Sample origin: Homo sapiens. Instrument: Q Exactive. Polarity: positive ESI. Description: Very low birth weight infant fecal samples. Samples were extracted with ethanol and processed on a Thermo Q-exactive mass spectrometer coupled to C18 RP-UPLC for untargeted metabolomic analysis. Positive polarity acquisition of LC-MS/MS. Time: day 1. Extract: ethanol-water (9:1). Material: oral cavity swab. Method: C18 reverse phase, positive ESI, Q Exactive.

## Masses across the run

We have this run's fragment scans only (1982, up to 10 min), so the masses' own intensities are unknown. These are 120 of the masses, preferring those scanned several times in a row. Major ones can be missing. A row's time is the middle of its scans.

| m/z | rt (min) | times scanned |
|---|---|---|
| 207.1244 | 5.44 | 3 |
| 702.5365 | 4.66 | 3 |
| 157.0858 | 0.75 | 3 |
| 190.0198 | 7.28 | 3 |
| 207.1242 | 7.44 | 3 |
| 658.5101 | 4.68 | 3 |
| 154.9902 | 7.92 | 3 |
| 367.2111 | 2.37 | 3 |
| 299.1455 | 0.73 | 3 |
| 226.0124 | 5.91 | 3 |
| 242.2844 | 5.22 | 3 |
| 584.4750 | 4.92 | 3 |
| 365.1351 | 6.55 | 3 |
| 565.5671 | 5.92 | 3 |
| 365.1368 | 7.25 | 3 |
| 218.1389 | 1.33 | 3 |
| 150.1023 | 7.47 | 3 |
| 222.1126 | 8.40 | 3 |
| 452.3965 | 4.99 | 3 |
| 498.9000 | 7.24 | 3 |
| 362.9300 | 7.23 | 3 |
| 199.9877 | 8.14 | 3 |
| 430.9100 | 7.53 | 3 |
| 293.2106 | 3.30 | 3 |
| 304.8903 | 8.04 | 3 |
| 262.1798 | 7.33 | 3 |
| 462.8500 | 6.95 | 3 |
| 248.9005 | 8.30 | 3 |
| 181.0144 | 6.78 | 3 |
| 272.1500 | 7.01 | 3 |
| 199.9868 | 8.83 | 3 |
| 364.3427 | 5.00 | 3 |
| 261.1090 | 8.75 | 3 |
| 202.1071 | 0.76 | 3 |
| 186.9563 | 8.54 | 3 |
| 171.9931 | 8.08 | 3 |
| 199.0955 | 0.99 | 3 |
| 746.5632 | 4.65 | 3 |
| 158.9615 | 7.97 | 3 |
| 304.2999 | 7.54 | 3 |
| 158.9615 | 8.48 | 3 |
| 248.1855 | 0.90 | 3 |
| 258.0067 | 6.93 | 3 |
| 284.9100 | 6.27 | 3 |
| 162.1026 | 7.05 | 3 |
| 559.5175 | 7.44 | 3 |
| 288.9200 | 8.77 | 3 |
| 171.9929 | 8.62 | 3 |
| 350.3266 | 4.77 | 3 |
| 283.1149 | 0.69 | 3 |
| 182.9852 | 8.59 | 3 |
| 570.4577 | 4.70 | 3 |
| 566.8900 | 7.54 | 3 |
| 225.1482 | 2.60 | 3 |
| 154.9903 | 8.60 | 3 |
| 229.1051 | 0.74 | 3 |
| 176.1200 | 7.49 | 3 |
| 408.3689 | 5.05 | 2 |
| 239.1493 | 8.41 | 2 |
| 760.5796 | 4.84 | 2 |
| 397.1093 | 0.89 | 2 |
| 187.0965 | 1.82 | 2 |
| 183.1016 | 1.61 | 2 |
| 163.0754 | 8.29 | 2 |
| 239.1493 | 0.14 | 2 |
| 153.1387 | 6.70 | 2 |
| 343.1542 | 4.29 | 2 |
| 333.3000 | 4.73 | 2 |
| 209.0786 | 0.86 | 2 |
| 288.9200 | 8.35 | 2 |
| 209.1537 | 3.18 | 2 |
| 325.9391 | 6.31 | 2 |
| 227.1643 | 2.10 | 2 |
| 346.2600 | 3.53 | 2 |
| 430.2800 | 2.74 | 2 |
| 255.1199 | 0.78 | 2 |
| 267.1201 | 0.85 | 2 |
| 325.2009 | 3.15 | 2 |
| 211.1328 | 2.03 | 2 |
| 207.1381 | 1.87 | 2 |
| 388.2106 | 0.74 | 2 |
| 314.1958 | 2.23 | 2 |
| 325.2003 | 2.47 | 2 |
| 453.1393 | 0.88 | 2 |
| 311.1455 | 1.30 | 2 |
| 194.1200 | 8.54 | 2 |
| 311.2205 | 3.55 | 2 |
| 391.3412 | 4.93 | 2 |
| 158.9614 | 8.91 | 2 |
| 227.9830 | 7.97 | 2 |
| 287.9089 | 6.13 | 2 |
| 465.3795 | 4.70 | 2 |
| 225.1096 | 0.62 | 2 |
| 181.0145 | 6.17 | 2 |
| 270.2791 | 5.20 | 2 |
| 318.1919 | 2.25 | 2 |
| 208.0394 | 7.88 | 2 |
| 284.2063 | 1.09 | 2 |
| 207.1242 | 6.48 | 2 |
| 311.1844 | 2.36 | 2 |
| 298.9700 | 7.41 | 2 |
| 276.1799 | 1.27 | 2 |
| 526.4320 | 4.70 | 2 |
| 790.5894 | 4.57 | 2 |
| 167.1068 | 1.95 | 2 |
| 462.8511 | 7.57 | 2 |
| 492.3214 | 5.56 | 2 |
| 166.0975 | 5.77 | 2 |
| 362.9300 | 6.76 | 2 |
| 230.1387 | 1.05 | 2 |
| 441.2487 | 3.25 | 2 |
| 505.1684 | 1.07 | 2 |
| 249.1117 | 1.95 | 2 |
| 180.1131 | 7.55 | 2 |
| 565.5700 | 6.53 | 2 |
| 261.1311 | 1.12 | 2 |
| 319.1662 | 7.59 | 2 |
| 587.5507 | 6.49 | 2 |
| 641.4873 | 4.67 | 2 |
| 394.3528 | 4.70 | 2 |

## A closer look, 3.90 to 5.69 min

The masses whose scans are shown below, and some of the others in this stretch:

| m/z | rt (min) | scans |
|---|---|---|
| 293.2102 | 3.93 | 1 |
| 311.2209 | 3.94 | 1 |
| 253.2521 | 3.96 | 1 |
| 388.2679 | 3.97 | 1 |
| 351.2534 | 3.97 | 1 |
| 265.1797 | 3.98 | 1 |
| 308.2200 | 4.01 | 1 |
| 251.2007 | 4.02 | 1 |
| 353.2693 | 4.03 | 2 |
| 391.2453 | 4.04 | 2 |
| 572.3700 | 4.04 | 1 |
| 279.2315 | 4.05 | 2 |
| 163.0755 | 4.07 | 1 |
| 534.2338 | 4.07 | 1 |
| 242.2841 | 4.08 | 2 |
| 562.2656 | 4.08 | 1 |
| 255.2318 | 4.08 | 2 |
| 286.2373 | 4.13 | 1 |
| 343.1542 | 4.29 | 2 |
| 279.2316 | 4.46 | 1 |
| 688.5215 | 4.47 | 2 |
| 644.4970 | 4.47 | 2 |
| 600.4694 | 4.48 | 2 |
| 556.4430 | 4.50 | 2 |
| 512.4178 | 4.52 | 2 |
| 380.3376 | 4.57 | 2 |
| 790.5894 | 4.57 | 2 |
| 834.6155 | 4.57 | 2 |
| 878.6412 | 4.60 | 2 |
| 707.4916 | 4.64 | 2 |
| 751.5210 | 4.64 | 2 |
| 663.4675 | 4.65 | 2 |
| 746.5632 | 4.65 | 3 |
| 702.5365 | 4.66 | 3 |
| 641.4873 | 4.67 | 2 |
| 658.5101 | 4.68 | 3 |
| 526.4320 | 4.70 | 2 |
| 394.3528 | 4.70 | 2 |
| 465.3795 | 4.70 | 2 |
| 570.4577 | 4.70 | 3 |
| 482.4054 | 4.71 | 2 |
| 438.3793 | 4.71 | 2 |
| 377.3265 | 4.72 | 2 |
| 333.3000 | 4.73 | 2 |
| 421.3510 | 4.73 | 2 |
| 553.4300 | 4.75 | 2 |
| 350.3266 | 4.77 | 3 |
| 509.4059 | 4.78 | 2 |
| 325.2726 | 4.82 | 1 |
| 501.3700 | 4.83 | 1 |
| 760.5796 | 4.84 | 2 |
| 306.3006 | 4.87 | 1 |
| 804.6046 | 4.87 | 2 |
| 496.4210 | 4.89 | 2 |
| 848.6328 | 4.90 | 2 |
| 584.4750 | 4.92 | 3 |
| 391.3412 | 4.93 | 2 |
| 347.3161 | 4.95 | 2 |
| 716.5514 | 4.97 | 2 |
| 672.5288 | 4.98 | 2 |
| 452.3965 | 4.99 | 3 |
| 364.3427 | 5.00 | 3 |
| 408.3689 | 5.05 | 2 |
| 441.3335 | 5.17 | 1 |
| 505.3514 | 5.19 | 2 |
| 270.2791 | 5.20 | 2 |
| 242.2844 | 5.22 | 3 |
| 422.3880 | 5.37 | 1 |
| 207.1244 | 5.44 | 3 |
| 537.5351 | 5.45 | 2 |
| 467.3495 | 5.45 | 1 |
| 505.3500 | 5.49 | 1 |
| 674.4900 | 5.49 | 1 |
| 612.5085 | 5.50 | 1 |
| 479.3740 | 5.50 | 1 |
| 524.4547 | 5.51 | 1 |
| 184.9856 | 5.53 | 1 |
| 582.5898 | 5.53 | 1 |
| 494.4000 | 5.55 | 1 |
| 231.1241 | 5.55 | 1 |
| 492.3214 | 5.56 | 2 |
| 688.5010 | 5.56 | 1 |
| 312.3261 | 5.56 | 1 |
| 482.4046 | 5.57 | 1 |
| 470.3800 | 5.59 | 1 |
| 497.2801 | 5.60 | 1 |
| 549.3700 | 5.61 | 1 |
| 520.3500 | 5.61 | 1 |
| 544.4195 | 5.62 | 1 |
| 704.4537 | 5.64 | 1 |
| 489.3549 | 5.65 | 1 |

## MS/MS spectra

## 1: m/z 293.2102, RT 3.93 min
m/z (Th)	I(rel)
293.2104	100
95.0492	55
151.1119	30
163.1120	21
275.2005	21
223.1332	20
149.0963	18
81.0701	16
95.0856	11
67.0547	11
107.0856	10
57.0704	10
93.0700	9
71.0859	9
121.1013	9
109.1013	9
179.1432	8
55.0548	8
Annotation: The ion is C18H29O3+.
Fragment ions:
293.2104 = C18H29O3+ (precursor)
275.2005 = C18H27O2+
223.1332 = C13H19O3+
179.1432 = C12H19O+
163.1120 = C11H15O+
151.1119 = C10H15O+
149.0963 = C10H13O+
121.1013 = C9H13+
109.1013 = C8H13+
107.0856 = C8H11+
95.0856 = C7H11+
95.0492 = C6H7O+
93.0700 = C7H9+
81.0701 = C6H9+
71.0859 = C5H11+
67.0547 = C5H7+
57.0704 = C4H9+
55.0548 = C4H7+

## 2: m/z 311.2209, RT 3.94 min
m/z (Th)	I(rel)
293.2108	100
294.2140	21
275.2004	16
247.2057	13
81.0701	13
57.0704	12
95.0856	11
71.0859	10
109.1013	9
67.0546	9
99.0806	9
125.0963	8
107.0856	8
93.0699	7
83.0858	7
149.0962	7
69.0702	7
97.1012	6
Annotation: The ion is C18H31O4+.
Fragment ions:
293.2108 = C18H29O3+
275.2004 = C18H27O2+
247.2057 = C17H27O+
149.0962 = C10H13O+
125.0963 = C8H13O+
109.1013 = C8H13+
107.0856 = C8H11+
99.0806 = C6H11O+
97.1012 = C7H13+
95.0856 = C7H11+
93.0699 = C7H9+
83.0858 = C6H11+
81.0701 = C6H9+
71.0859 = C5H11+
69.0702 = C5H9+
67.0546 = C5H7+
57.0704 = C4H9+

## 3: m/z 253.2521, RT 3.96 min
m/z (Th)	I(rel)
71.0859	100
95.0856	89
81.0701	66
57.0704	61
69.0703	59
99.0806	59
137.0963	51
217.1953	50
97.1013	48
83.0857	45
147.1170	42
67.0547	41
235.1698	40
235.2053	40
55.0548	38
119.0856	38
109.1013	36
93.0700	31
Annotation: Ion formula probably C17H33O+.
Fragment ions:
109.1013 = C8H13+
99.0806 = C6H11O+
97.1013 = C7H13+
95.0856 = C7H11+
93.0700 = C7H9+
83.0857 = C6H11+
81.0701 = C6H9+
71.0859 = C5H11+
69.0703 = C5H9+
67.0547 = C5H7+
57.0704 = C4H9+
55.0548 = C4H7+

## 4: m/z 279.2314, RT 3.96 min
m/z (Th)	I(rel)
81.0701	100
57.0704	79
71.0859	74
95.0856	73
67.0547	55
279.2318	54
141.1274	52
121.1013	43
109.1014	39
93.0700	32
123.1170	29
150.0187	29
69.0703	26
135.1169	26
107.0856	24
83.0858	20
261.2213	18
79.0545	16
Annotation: The ion is C18H31O2+.
Fragment ions:
279.2318 = C18H31O2+ (precursor)
261.2213 = C18H29O+
141.1274 = C9H17O+
135.1169 = C10H15+
123.1170 = C9H15+
121.1013 = C9H13+
109.1014 = C8H13+
107.0856 = C8H11+
95.0856 = C7H11+
93.0700 = C7H9+
83.0858 = C6H11+
81.0701 = C6H9+
79.0545 = C6H7+
71.0859 = C5H11+
69.0703 = C5H9+
67.0547 = C5H7+
57.0704 = C4H9+

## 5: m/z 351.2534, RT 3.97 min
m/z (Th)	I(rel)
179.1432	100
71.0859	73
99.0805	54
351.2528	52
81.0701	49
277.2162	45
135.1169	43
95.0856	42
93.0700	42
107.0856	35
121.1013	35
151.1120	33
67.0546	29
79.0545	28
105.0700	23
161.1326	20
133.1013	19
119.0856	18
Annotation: The ion is C21H35O4+.
Fragment ions:
351.2528 = C21H35O4+ (precursor)
277.2162 = C18H29O2+
179.1432 = C12H19O+
161.1326 = C12H17+
151.1120 = C10H15O+
135.1169 = C10H15+
133.1013 = C10H13+
121.1013 = C9H13+
119.0856 = C9H11+
107.0856 = C8H11+
105.0700 = C8H9+
99.0805 = C6H11O+
95.0856 = C7H11+
93.0700 = C7H9+
81.0701 = C6H9+
79.0545 = C6H7+
71.0859 = C5H11+
67.0546 = C5H7+

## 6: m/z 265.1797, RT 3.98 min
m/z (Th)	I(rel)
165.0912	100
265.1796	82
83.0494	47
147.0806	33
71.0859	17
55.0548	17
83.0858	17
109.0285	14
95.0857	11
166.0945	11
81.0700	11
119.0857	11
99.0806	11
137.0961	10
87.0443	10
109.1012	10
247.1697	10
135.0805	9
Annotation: The ion is C16H25O3+.
Fragment ions:
265.1796 = C16H25O3+ (precursor)
247.1697 = C16H23O2+
165.0912 = C10H13O2+
147.0806 = C10H11O+
137.0961 = C9H13O+
135.0805 = C9H11O+
119.0857 = C9H11+
109.1012 = C8H13+
109.0285 = C6H5O2+
99.0806 = C6H11O+
95.0857 = C7H11+
87.0443 = C4H7O2+
83.0858 = C6H11+
83.0494 = C5H7O+
81.0700 = C6H9+
71.0859 = C5H11+
55.0548 = C4H7+

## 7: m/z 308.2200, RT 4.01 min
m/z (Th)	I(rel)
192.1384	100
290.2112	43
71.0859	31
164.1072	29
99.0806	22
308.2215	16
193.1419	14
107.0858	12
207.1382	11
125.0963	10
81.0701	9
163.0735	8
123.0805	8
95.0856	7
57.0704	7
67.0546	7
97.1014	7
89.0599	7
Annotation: Likely formula C18H29NO3 ([M+H]+, ion C18H30NO3+).
Fragment ions:
308.2215 = C18H30NO3+ (precursor)
290.2112 = C18H28NO2+
207.1382 = C13H19O2+
192.1384 = C12H18NO+
164.1072 = C10H14NO+
125.0963 = C8H13O+
123.0805 = C8H11O+
107.0858 = C8H11+
99.0806 = C6H11O+
97.1014 = C7H13+
95.0856 = C7H11+
81.0701 = C6H9+
71.0859 = C5H11+
67.0546 = C5H7+
57.0704 = C4H9+

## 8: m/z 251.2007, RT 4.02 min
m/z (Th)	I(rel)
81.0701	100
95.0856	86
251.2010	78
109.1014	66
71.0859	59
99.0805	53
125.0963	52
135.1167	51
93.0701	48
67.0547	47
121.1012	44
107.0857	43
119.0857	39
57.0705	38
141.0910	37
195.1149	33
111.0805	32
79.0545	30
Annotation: The ion is C16H27O2+.
Fragment ions:
251.2010 = C16H27O2+ (precursor)
141.0910 = C8H13O2+
135.1167 = C10H15+
125.0963 = C8H13O+
121.1012 = C9H13+
119.0857 = C9H11+
111.0805 = C7H11O+
109.1014 = C8H13+
107.0857 = C8H11+
99.0805 = C6H11O+
95.0856 = C7H11+
93.0701 = C7H9+
81.0701 = C6H9+
79.0545 = C6H7+
71.0859 = C5H11+
67.0547 = C5H7+
57.0705 = C4H9+

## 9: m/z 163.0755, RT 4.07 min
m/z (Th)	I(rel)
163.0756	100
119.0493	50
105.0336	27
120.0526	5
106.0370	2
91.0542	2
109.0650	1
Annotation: The ion is C10H11O2+. Possibly formed in the source.
Fragment ions:
163.0756 = C10H11O2+ (precursor)
119.0493 = C8H7O+
105.0336 = C7H5O+

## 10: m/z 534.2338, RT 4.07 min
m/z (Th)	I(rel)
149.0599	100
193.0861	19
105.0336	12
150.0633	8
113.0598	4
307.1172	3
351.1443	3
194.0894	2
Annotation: Likely formula C27H32O10 ([M+NH4]+, ion C27H36NO10+). Likely class: Benzene and substituted derivatives.
Fragment ions:
193.0861 = C11H13O3+
149.0599 = C9H9O2+
113.0598 = C6H9O2+
105.0336 = C7H5O+
Chance of each structure for C27H32O10 [M+NH4]+:
O=C(CCCC(=O)OCCOCCOC(=O)c1ccccc1)OCCOCCOC(=O)c1ccccc1 (in silico) (20%)
none of these (80%)

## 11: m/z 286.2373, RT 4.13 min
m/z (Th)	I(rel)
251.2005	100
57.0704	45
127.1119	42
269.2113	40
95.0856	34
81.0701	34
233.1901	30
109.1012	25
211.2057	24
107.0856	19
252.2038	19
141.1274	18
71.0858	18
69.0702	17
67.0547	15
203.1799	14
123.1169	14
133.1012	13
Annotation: The ion is C16H32NO3+.
Fragment ions:
269.2113 = C16H29O3+
251.2005 = C16H27O2+
233.1901 = C16H25O+
211.2057 = C14H27O+
203.1799 = C15H23+
141.1274 = C9H17O+
133.1012 = C10H13+
127.1119 = C8H15O+
123.1169 = C9H15+
109.1012 = C8H13+
107.0856 = C8H11+
95.0856 = C7H11+
81.0701 = C6H9+
71.0858 = C5H11+
69.0702 = C5H9+
67.0547 = C5H7+
57.0704 = C4H9+

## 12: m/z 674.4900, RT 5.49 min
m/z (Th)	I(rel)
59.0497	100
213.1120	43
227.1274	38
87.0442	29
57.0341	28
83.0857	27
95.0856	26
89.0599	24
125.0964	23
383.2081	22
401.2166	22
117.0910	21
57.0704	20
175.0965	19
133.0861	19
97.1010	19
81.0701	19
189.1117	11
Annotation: Small ions: 125.0964 C8H13O+, 97.1010 C7H13+, 95.0856 C7H11+, 89.0599 C4H9O2+, 87.0442 C4H7O2+, 83.0857 C6H11+, 81.0701 C6H9+, 59.0497 C3H7O+, 57.0704 C4H9+, 57.0341 C3H5O+. Commonly read as 89.0599 (polyethylene glycol unit), though other structures fit. No confident formula. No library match.

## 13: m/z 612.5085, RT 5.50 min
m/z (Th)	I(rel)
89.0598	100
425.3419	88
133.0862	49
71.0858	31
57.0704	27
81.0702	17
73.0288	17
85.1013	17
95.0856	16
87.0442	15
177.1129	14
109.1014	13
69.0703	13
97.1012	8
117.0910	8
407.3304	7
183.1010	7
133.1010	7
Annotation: Likely formula C32H66O9 ([M+NH4]+, ion C32H70NO9+).
Fragment ions:
183.1010 = C10H15O3+
133.1010 = C10H13+
117.0910 = C6H13O2+
109.1014 = C8H13+
97.1012 = C7H13+
95.0856 = C7H11+
87.0442 = C4H7O2+
85.1013 = C6H13+
81.0702 = C6H9+
73.0288 = C3H5O2+
71.0858 = C5H11+
69.0703 = C5H9+
57.0704 = C4H9+
Chance of each structure for C32H66O9 [M+NH4]+:
CCCCCCCCCCCCCCCCOCCOCCOCCOCCOCCOCCOCCOCCO (47%)
none of these (53%)

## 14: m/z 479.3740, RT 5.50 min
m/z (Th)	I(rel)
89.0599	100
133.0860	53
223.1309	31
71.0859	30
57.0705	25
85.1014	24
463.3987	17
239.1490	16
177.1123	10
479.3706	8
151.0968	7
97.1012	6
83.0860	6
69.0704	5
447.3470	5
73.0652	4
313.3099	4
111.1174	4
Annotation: Ion formula probably C27H52NaO5+.
Fragment ions:
479.3706 = C27H52NaO5+ (precursor)
447.3470 = C26H48NaO4+
313.3099 = C20H41O2+
223.1309 = C11H20NaO3+
151.0968 = C6H15O4+
97.1012 = C7H13+
85.1014 = C6H13+
83.0860 = C6H11+
73.0652 = C4H9O+
71.0859 = C5H11+
69.0704 = C5H9+
57.0705 = C4H9+

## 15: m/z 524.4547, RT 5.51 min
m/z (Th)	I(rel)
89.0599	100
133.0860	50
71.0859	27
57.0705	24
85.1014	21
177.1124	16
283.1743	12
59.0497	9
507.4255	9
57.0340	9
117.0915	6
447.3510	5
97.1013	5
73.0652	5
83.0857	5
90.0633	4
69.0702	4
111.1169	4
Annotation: [M+NH4]+ of C28H58O7; a weak lead is CCCCCCCCCCCCCCCCOCCOCCOCCOCCOCCOCCO or something close to it. Likely class: Organooxygen compounds.
Fragment ions:
507.4255 = C28H59O7+
283.1743 = C12H27O7+
117.0915 = C6H13O2+
111.1169 = C8H15+
97.1013 = C7H13+
85.1014 = C6H13+
83.0857 = C6H11+
73.0652 = C4H9O+
71.0859 = C5H11+
69.0702 = C5H9+
59.0497 = C3H7O+
57.0705 = C4H9+
57.0340 = C3H5O+

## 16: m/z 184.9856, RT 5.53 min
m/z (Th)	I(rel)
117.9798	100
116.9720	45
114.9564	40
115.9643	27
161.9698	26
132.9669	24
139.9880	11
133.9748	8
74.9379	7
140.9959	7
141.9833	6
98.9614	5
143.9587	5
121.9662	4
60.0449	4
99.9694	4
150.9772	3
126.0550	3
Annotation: Reads as inorganic or metal-containing ion.

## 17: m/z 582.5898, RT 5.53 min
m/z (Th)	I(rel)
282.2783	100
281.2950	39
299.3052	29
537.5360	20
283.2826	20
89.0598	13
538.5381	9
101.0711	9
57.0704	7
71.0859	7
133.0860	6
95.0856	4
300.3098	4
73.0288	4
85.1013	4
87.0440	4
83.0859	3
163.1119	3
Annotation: Ion formula probably C36H76N3O2+.
Fragment ions:
537.5360 = C34H69N2O2+
299.3052 = C18H39N2O+
282.2783 = C18H36NO+
281.2950 = C18H37N2+
101.0711 = C4H9N2O+
95.0856 = C7H11+
71.0859 = C5H11+
57.0704 = C4H9+
Chance of each structure for C36H72N2O2 [M+NH4]+:
N-[2-(hexadecanoylamino)ethyl]octadecanamide, CCCCCCCCCCCCCCCCCC(=O)NCCNC(=O)CCCCCCCCCCCCCCC (16%)
none of these (84%)

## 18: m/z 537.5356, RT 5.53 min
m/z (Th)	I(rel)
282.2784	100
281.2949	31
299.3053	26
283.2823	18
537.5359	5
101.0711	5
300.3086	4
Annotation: [M+H]+ of C34H68N2O2; a weak lead is N-[2-(hexadecanoylamino)ethyl]hexadecanamide, CCCCCCCCCCCCCCCC(=O)NCCNC(=O)CCCCCCCCCCCCCCC or something close to it.
Fragment ions:
537.5359 = C34H69N2O2+ (precursor)
299.3053 = C18H39N2O+
282.2784 = C18H36NO+
281.2949 = C18H37N2+
101.0711 = C4H9N2O+

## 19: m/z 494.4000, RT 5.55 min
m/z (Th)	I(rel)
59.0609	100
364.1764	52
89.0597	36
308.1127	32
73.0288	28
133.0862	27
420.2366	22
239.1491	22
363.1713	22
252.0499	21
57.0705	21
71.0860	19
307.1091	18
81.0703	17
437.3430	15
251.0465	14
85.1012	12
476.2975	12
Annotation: Small ions: 133.0862 C6H13O3+, 89.0597 C4H9O2+, 85.1012 C6H13+, 81.0703 C6H9+, 73.0288 C3H5O2+, 71.0860 C5H11+, 59.0609 C2H7N2+, 57.0705 C4H9+. Commonly read as 133.0862 (polyethylene glycol unit), 89.0597 (polyethylene glycol unit), though other structures fit. No confident formula. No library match.

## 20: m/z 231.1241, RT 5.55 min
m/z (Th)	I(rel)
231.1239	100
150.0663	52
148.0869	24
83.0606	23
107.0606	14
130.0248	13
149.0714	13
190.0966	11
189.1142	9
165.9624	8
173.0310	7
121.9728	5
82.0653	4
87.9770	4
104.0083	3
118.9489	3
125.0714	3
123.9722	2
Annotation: Likely formula C12H14N4O ([M+H]+, ion C12H15N4O+). This scan alone may not settle the call.
Fragment ions:
231.1239 = C12H15N4O+ (precursor)
190.0966 = C10H12N3O+
189.1142 = C10H13N4+
150.0663 = C7H8N3O+
149.0714 = C8H9N2O+
148.0869 = C8H10N3+
125.0714 = C6H9N2O+
107.0606 = C6H7N2+
83.0606 = C4H7N2+
82.0653 = C5H8N+

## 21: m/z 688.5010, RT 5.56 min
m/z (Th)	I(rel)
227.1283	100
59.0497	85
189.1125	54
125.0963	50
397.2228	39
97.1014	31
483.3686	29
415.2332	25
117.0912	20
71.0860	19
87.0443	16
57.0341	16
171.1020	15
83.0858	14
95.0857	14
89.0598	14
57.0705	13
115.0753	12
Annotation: Ion formula probably C37H70NO10+.
Fragment ions:
483.3686 = C28H51O6+
415.2332 = C21H35O8+
227.1283 = C12H19O4+
189.1125 = C9H17O4+
171.1020 = C9H15O3+
125.0963 = C8H13O+
117.0912 = C6H13O2+
115.0753 = C6H11O2+
97.1014 = C7H13+
95.0857 = C7H11+
87.0443 = C4H7O2+
83.0858 = C6H11+
71.0860 = C5H11+
59.0497 = C3H7O+
57.0705 = C4H9+
57.0341 = C3H5O+

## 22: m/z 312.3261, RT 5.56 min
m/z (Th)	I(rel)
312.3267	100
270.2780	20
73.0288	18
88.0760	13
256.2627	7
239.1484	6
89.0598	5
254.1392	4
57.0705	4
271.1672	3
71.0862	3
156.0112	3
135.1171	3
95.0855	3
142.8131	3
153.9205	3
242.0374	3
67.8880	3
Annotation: Ion formula probably C20H42NO+.
Fragment ions:
312.3267 = C20H42NO+ (precursor)
270.2780 = C17H36NO+
256.2627 = C16H34NO+
135.1171 = C10H15+
95.0855 = C7H11+
88.0760 = C4H10NO+
71.0862 = C5H11+
57.0705 = C4H9+

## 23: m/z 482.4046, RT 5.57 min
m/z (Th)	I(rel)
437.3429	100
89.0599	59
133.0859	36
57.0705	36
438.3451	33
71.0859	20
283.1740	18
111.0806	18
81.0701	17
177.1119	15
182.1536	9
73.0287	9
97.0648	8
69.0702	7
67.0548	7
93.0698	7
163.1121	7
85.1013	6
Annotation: Likely formula C25H52O7 ([M+NH4]+, ion C25H56NO7+).
Fragment ions:
283.1740 = C12H27O7+
182.1536 = C11H20NO+
163.1121 = C11H15O+
111.0806 = C7H11O+
97.0648 = C6H9O+
93.0698 = C7H9+
85.1013 = C6H13+
81.0701 = C6H9+
73.0287 = C3H5O2+
71.0859 = C5H11+
69.0702 = C5H9+
67.0548 = C5H7+
57.0705 = C4H9+
Chance of each structure for C25H52O7 [M+NH4]+:
CCCCCCCCCCCCCOCCOCCOCCOCCOCCOCCO (9%)
CCCCCCCCCCCC(C)OCCOCCOCCOCCOCCOCCO (in silico) (3%)
none of these (88%)

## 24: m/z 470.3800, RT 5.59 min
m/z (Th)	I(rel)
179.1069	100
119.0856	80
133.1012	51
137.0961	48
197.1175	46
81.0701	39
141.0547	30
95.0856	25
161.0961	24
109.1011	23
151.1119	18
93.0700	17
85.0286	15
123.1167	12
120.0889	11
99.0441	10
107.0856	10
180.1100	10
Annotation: Small ions: 133.1012 C10H13+, 123.1167 C9H15+, 119.0856 C9H11+, 109.1011 C8H13+, 107.0856 C8H11+, 95.0856 C7H11+, 93.0700 C7H9+, 85.0286 C4H5O2+, 81.0701 C6H9+. No confident formula. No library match.

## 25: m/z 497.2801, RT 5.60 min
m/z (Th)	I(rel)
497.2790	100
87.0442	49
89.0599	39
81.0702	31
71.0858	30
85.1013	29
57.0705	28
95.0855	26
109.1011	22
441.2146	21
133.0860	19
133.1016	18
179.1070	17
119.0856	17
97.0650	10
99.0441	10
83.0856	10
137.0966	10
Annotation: Likely formula C28H43O4P ([M+Na]+, ion C28H43NaO4P+). This ion alone may not settle the call.
Fragment ions:
497.2790 = C28H43NaO4P+ (precursor)
441.2146 = C24H35NaO4P+
137.0966 = C9H13O+
133.1016 = C10H13+
119.0856 = C9H11+
109.1011 = C8H13+
97.0650 = C6H9O+
95.0855 = C7H11+
85.1013 = C6H13+
83.0856 = C6H11+
81.0702 = C6H9+
71.0858 = C5H11+
57.0705 = C4H9+

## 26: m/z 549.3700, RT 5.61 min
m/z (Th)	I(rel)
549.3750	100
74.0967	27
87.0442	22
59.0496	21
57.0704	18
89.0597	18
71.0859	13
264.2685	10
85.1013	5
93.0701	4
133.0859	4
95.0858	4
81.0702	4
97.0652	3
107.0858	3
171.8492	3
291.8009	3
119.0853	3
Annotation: Small ions: 119.0853 C9H11+, 107.0858 C8H11+, 97.0652 C6H9O+, 95.0858 C7H11+, 93.0701 C7H9+, 89.0597 C4H9O2+, 87.0442 C4H7O2+, 85.1013 C6H13+, 81.0702 C6H9+, 74.0967 C4H12N+, 71.0859 C5H11+, 59.0496 C3H7O+, 57.0704 C4H9+. Commonly read as 89.0597 (polyethylene glycol unit), though other structures fit. No confident formula. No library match.

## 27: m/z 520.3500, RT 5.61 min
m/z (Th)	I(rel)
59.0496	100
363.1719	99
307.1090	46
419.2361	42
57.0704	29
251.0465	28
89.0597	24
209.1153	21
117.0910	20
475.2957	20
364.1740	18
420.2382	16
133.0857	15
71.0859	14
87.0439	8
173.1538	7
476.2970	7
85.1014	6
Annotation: Small ions: 89.0597 C4H9O2+, 87.0439 C4H7O2+, 85.1014 C6H13+, 71.0859 C5H11+, 59.0496 C3H7O+, 57.0704 C4H9+. Commonly read as 89.0597 (polyethylene glycol unit), though other structures fit. No confident formula. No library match.

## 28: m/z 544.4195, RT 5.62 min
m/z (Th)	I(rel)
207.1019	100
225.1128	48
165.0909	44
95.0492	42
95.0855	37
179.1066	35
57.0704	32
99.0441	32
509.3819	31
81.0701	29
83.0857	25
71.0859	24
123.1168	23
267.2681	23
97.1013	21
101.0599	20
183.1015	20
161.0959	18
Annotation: Likely formula C30H54O7 ([M+NH4]+, ion C30H58NO7+).
Fragment ions:
509.3819 = C30H53O6+
267.2681 = C18H35O+
225.1128 = C12H17O4+
207.1019 = C12H15O3+
183.1015 = C10H15O3+
179.1066 = C11H15O2+
165.0909 = C10H13O2+
161.0959 = C11H13O+
123.1168 = C9H15+
101.0599 = C5H9O2+
99.0441 = C5H7O2+
97.1013 = C7H13+
95.0855 = C7H11+
95.0492 = C6H7O+
83.0857 = C6H11+
81.0701 = C6H9+
71.0859 = C5H11+
57.0704 = C4H9+

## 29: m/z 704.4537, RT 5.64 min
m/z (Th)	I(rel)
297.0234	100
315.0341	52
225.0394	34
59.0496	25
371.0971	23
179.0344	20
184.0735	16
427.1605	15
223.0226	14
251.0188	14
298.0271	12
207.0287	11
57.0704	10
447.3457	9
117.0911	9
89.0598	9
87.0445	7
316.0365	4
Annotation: Small ions: 89.0598 C4H9O2+, 87.0445 C4H7O2+, 59.0496 C3H7O+, 57.0704 C4H9+. Tentative formulas, best first: C36H67NO10P+ 0.13. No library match.

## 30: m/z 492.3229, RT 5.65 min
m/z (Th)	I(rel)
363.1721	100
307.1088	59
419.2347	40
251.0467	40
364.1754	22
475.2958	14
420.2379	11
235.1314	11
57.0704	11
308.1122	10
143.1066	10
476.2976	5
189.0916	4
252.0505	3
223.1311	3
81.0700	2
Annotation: Appears at about the same time as scan 25, and together they fit one molecule, C28H43O4P, as [M+Na]+ there and [M+NH4]+ here. Tentatively bis(2,4-ditert-butylphenyl) hydrogen phosphate, CC(C)(C)c1ccc(OP(=O)(O)Oc2ccc(C(C)(C)C)cc2C(C)(C)C)c(C(C)(C)C)c1 (C28H43O4P, [M+NH4]+). Likely class: Organic phosphoric acids and derivatives.
Fragment ions:
475.2958 = C28H44O4P+
419.2347 = C24H36O4P+
363.1721 = C20H28O4P+
307.1088 = C16H20O4P+
251.0467 = C12H12O4P+
57.0704 = C4H9+
Chance of each structure for C28H43O4P [M+NH4]+:
bis(2,4-ditert-butylphenyl) hydrogen phosphate, CC(C)(C)c1ccc(OP(=O)(O)Oc2ccc(C(C)(C)C)cc2C(C)(C)C)c(C(C)(C)C)c1 (63%)
bis(2,6-ditert-butylphenyl) hydrogen phosphate, CC(C)(C)c1cccc(C(C)(C)C)c1OP(=O)(O)Oc1c(C(C)(C)C)cccc1C(C)(C)C (4%)
bis(3,5-ditert-butylphenyl) hydrogen phosphate, CC(C)(C)c1cc(OP(=O)(O)Oc2cc(C(C)(C)C)cc(C(C)(C)C)c2)cc(C(C)(C)C)c1 (3%)
none of these (30%)

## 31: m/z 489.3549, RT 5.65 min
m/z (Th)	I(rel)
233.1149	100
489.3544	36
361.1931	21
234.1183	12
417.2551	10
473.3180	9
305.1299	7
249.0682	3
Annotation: Likely formula C28H50O5 ([M+Na]+, ion C28H50NaO5+).
Fragment ions:
489.3544 = C28H50NaO5+ (precursor)
233.1149 = C12H18NaO3+

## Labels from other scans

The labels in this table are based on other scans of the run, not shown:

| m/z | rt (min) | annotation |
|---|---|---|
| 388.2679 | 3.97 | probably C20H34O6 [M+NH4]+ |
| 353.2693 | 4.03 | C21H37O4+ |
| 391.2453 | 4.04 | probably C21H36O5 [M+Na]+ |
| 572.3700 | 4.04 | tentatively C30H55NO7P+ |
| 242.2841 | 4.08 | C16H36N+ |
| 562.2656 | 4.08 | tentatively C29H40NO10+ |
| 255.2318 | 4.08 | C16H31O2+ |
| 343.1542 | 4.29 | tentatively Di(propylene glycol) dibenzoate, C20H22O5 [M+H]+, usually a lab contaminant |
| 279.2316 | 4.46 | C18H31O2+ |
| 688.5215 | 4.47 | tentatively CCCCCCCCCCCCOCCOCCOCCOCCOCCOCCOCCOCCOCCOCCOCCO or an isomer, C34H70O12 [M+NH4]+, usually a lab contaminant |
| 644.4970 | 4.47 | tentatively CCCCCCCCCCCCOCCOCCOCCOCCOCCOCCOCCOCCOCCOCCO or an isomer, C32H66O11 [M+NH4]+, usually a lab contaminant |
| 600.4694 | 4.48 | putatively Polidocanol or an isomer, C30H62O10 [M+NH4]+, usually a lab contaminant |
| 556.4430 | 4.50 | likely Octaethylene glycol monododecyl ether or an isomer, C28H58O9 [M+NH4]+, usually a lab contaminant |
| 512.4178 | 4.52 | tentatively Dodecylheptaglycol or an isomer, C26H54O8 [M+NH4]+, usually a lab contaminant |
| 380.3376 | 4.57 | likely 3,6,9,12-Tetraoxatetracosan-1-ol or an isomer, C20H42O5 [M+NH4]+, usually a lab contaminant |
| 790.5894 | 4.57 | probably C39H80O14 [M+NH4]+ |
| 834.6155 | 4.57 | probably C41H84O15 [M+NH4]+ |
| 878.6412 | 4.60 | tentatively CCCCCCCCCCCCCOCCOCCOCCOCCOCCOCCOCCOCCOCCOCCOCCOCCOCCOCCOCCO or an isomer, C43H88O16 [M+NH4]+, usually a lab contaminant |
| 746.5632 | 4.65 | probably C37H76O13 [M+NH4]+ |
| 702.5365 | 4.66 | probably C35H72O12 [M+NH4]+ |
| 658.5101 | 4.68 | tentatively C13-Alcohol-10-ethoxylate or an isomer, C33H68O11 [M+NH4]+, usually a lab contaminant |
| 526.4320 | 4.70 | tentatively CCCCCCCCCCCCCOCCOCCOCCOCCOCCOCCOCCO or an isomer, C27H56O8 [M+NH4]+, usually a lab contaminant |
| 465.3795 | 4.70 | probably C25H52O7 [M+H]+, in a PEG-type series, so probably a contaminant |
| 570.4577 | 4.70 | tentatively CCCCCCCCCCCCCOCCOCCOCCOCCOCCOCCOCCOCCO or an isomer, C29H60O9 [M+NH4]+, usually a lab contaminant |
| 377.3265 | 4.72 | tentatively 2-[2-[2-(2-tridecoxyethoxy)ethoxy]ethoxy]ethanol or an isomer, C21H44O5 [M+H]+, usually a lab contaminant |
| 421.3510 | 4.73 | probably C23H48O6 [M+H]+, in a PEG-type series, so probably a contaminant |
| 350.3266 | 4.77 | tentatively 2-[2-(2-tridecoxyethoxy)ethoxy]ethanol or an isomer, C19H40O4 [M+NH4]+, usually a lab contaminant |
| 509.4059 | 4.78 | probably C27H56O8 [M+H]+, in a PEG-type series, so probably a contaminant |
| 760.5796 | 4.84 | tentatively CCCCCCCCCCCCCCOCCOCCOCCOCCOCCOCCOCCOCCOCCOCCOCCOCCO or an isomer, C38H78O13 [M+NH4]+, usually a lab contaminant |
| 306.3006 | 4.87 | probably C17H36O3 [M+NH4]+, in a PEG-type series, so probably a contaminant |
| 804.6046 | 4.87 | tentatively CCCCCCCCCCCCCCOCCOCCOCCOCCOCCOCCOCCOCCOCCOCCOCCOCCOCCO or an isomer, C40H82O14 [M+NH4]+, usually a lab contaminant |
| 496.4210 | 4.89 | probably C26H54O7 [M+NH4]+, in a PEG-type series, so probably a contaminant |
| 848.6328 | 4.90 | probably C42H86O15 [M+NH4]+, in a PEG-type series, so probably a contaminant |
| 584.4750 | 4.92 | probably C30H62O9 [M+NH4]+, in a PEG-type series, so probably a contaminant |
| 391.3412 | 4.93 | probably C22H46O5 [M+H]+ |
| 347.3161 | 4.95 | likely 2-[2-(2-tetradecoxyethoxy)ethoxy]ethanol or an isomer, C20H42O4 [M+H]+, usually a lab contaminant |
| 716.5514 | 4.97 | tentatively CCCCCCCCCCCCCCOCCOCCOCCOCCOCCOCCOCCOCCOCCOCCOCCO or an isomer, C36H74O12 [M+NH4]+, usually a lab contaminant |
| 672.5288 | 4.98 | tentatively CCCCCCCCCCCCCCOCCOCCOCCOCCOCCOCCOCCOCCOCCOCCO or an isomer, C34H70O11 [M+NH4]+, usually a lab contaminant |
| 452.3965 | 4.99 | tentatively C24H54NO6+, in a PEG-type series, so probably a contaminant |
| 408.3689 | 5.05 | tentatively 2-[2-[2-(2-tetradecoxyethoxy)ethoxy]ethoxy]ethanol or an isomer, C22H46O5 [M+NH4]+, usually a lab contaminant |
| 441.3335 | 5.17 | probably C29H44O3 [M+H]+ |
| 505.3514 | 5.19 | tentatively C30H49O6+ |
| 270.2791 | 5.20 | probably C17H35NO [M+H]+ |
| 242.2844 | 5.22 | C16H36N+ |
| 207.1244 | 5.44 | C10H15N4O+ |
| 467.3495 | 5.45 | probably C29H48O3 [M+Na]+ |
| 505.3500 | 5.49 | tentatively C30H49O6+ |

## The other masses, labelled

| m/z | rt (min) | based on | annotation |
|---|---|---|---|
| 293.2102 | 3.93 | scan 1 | C18H29O3+ |
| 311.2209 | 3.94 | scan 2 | C18H31O4+ |
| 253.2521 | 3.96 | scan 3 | tentatively C17H33O+ |
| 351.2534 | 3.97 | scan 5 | C21H35O4+ |
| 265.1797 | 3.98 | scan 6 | C16H25O3+ |
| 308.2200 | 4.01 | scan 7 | probably C18H29NO3 [M+H]+ |
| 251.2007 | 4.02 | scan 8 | C16H27O2+ |
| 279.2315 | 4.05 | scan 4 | C18H31O2+ |
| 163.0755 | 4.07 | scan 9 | C10H11O2+ |
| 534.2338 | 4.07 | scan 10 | probably C27H32O10 [M+NH4]+ |
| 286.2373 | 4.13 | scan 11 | C16H32NO3+ |
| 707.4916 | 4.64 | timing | probably [M+Na]+ of the molecule that gives 702.5365 (C35H72O12) |
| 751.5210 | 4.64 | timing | probably [M+Na]+ of the molecule that gives 746.5632 (C37H76O13) |
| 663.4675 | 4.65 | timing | probably [M+Na]+ of the molecule that gives 658.5101 (tentatively C13-Alcohol-10-ethoxylate or an isomer), usually a lab contaminant |
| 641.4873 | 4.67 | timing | probably [M+H]+ of the molecule that gives 658.5101 (tentatively C13-Alcohol-10-ethoxylate or an isomer), usually a lab contaminant |
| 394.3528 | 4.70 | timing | probably [M+NH4]+ of the molecule that gives 377.3265 (C21H44O5), usually a lab contaminant |
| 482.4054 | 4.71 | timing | probably [M+NH4]+ of the molecule that gives 465.3795 (C25H52O7), in a PEG-type series, so probably a contaminant |
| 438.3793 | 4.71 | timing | probably [M+NH4]+ of the molecule that gives 421.3510 (C23H48O6), in a PEG-type series, so probably a contaminant |
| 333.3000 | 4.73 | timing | probably [M+H]+ of the molecule that gives 350.3266 (tentatively 2-[2-(2-tridecoxyethoxy)ethoxy]ethanol or an isomer), usually a lab contaminant |
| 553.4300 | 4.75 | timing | probably [M+H]+ of the molecule that gives 570.4577 (tentatively CCCCCCCCCCCCCOCCOCCOCCOCCOCCOCCOCCOCCO or an isomer), usually a lab contaminant |
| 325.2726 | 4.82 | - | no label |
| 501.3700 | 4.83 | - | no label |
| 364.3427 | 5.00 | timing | probably [M+NH4]+ of the molecule that gives 347.3161 (likely 2-[2-(2-tetradecoxyethoxy)ethoxy]ethanol or an isomer), usually a lab contaminant |
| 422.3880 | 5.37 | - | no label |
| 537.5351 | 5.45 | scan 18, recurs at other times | tentatively N-[2-(hexadecanoylamino)ethyl]hexadecanamide or an isomer, C34H68N2O2 [M+H]+, usually a lab contaminant (perhaps background, or a peak's tail) |
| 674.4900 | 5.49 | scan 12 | no label |
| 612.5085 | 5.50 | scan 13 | probably C32H66O9 [M+NH4]+ |
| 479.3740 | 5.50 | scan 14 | tentatively C27H52NaO5+ |
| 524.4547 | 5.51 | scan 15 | tentatively CCCCCCCCCCCCCCCCOCCOCCOCCOCCOCCOCCO or an isomer, C28H58O7 [M+NH4]+, usually a lab contaminant |
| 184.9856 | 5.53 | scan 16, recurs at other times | probably an inorganic or metal-containing ion (perhaps background, or a peak's tail) |
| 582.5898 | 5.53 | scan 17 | tentatively C36H76N3O2+ |
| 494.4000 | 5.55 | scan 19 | no label |
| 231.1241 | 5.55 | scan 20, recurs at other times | probably C12H14N4O [M+H]+ (perhaps background, or a peak's tail) |
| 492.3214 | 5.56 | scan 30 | tentatively bis(2,4-ditert-butylphenyl) hydrogen phosphate, C28H43O4P [M+NH4]+, usually a lab contaminant |
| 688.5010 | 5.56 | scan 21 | tentatively C37H70NO10+ |
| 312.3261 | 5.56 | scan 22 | tentatively C20H42NO+ |
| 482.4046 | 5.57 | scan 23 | probably C25H52O7 [M+NH4]+ |
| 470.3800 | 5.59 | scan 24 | no label |
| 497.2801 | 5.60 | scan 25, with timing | probably [M+Na]+ of the molecule that gives 492.3214 (C28H43O4P), usually a lab contaminant |
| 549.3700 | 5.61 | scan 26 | no label |
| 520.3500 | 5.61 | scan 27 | no label |
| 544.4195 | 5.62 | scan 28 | probably C30H54O7 [M+NH4]+ |
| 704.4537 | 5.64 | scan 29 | no label |
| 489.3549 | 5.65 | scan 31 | probably C28H50O5 [M+Na]+ |

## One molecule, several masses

- At 4.65 min, 2 masses probably come from one molecule, C37H76O13: 746.5632 [M+NH4]+ and 751.5210 [M+Na]+.
- At 4.66 min, 2 masses probably come from one molecule, C35H72O12: 702.5365 [M+NH4]+ and 707.4916 [M+Na]+.
- At 4.68 min, 3 masses probably come from one molecule, tentatively C13-Alcohol-10-ethoxylate or an isomer (C33H68O11), usually a lab contaminant: 658.5101 [M+NH4]+, 641.4873 [M+H]+ and 663.4675 [M+Na]+.
- At 4.70 min, 2 masses probably come from one molecule, C25H52O7, in a PEG-type series, so probably a contaminant: 465.3795 [M+H]+ and 482.4054 [M+NH4]+.
- At 4.70 min, 2 masses probably come from one molecule, tentatively CCCCCCCCCCCCCOCCOCCOCCOCCOCCOCCOCCOCCO or an isomer (C29H60O9), usually a lab contaminant: 570.4577 [M+NH4]+ and 553.4300 [M+H]+.
- At 4.72 min, 2 masses probably come from one molecule, tentatively 2-[2-[2-(2-tridecoxyethoxy)ethoxy]ethoxy]ethanol or an isomer (C21H44O5), usually a lab contaminant: 377.3265 [M+H]+ and 394.3528 [M+NH4]+.
- At 4.73 min, 2 masses probably come from one molecule, C23H48O6, in a PEG-type series, so probably a contaminant: 421.3510 [M+H]+ and 438.3793 [M+NH4]+.
- At 4.77 min, 2 masses probably come from one molecule, tentatively 2-[2-(2-tridecoxyethoxy)ethoxy]ethanol or an isomer (C19H40O4), usually a lab contaminant: 350.3266 [M+NH4]+ and 333.3000 [M+H]+.
- At 4.95 min, 2 masses probably come from one molecule, likely 2-[2-(2-tetradecoxyethoxy)ethoxy]ethanol or an isomer (C20H42O4), usually a lab contaminant: 347.3161 [M+H]+ and 364.3427 [M+NH4]+.
- At 5.56 min, 2 masses probably come from one molecule, tentatively bis(2,4-ditert-butylphenyl) hydrogen phosphate (C28H43O4P), usually a lab contaminant: 492.3214 [M+NH4]+ and 497.2801 [M+Na]+.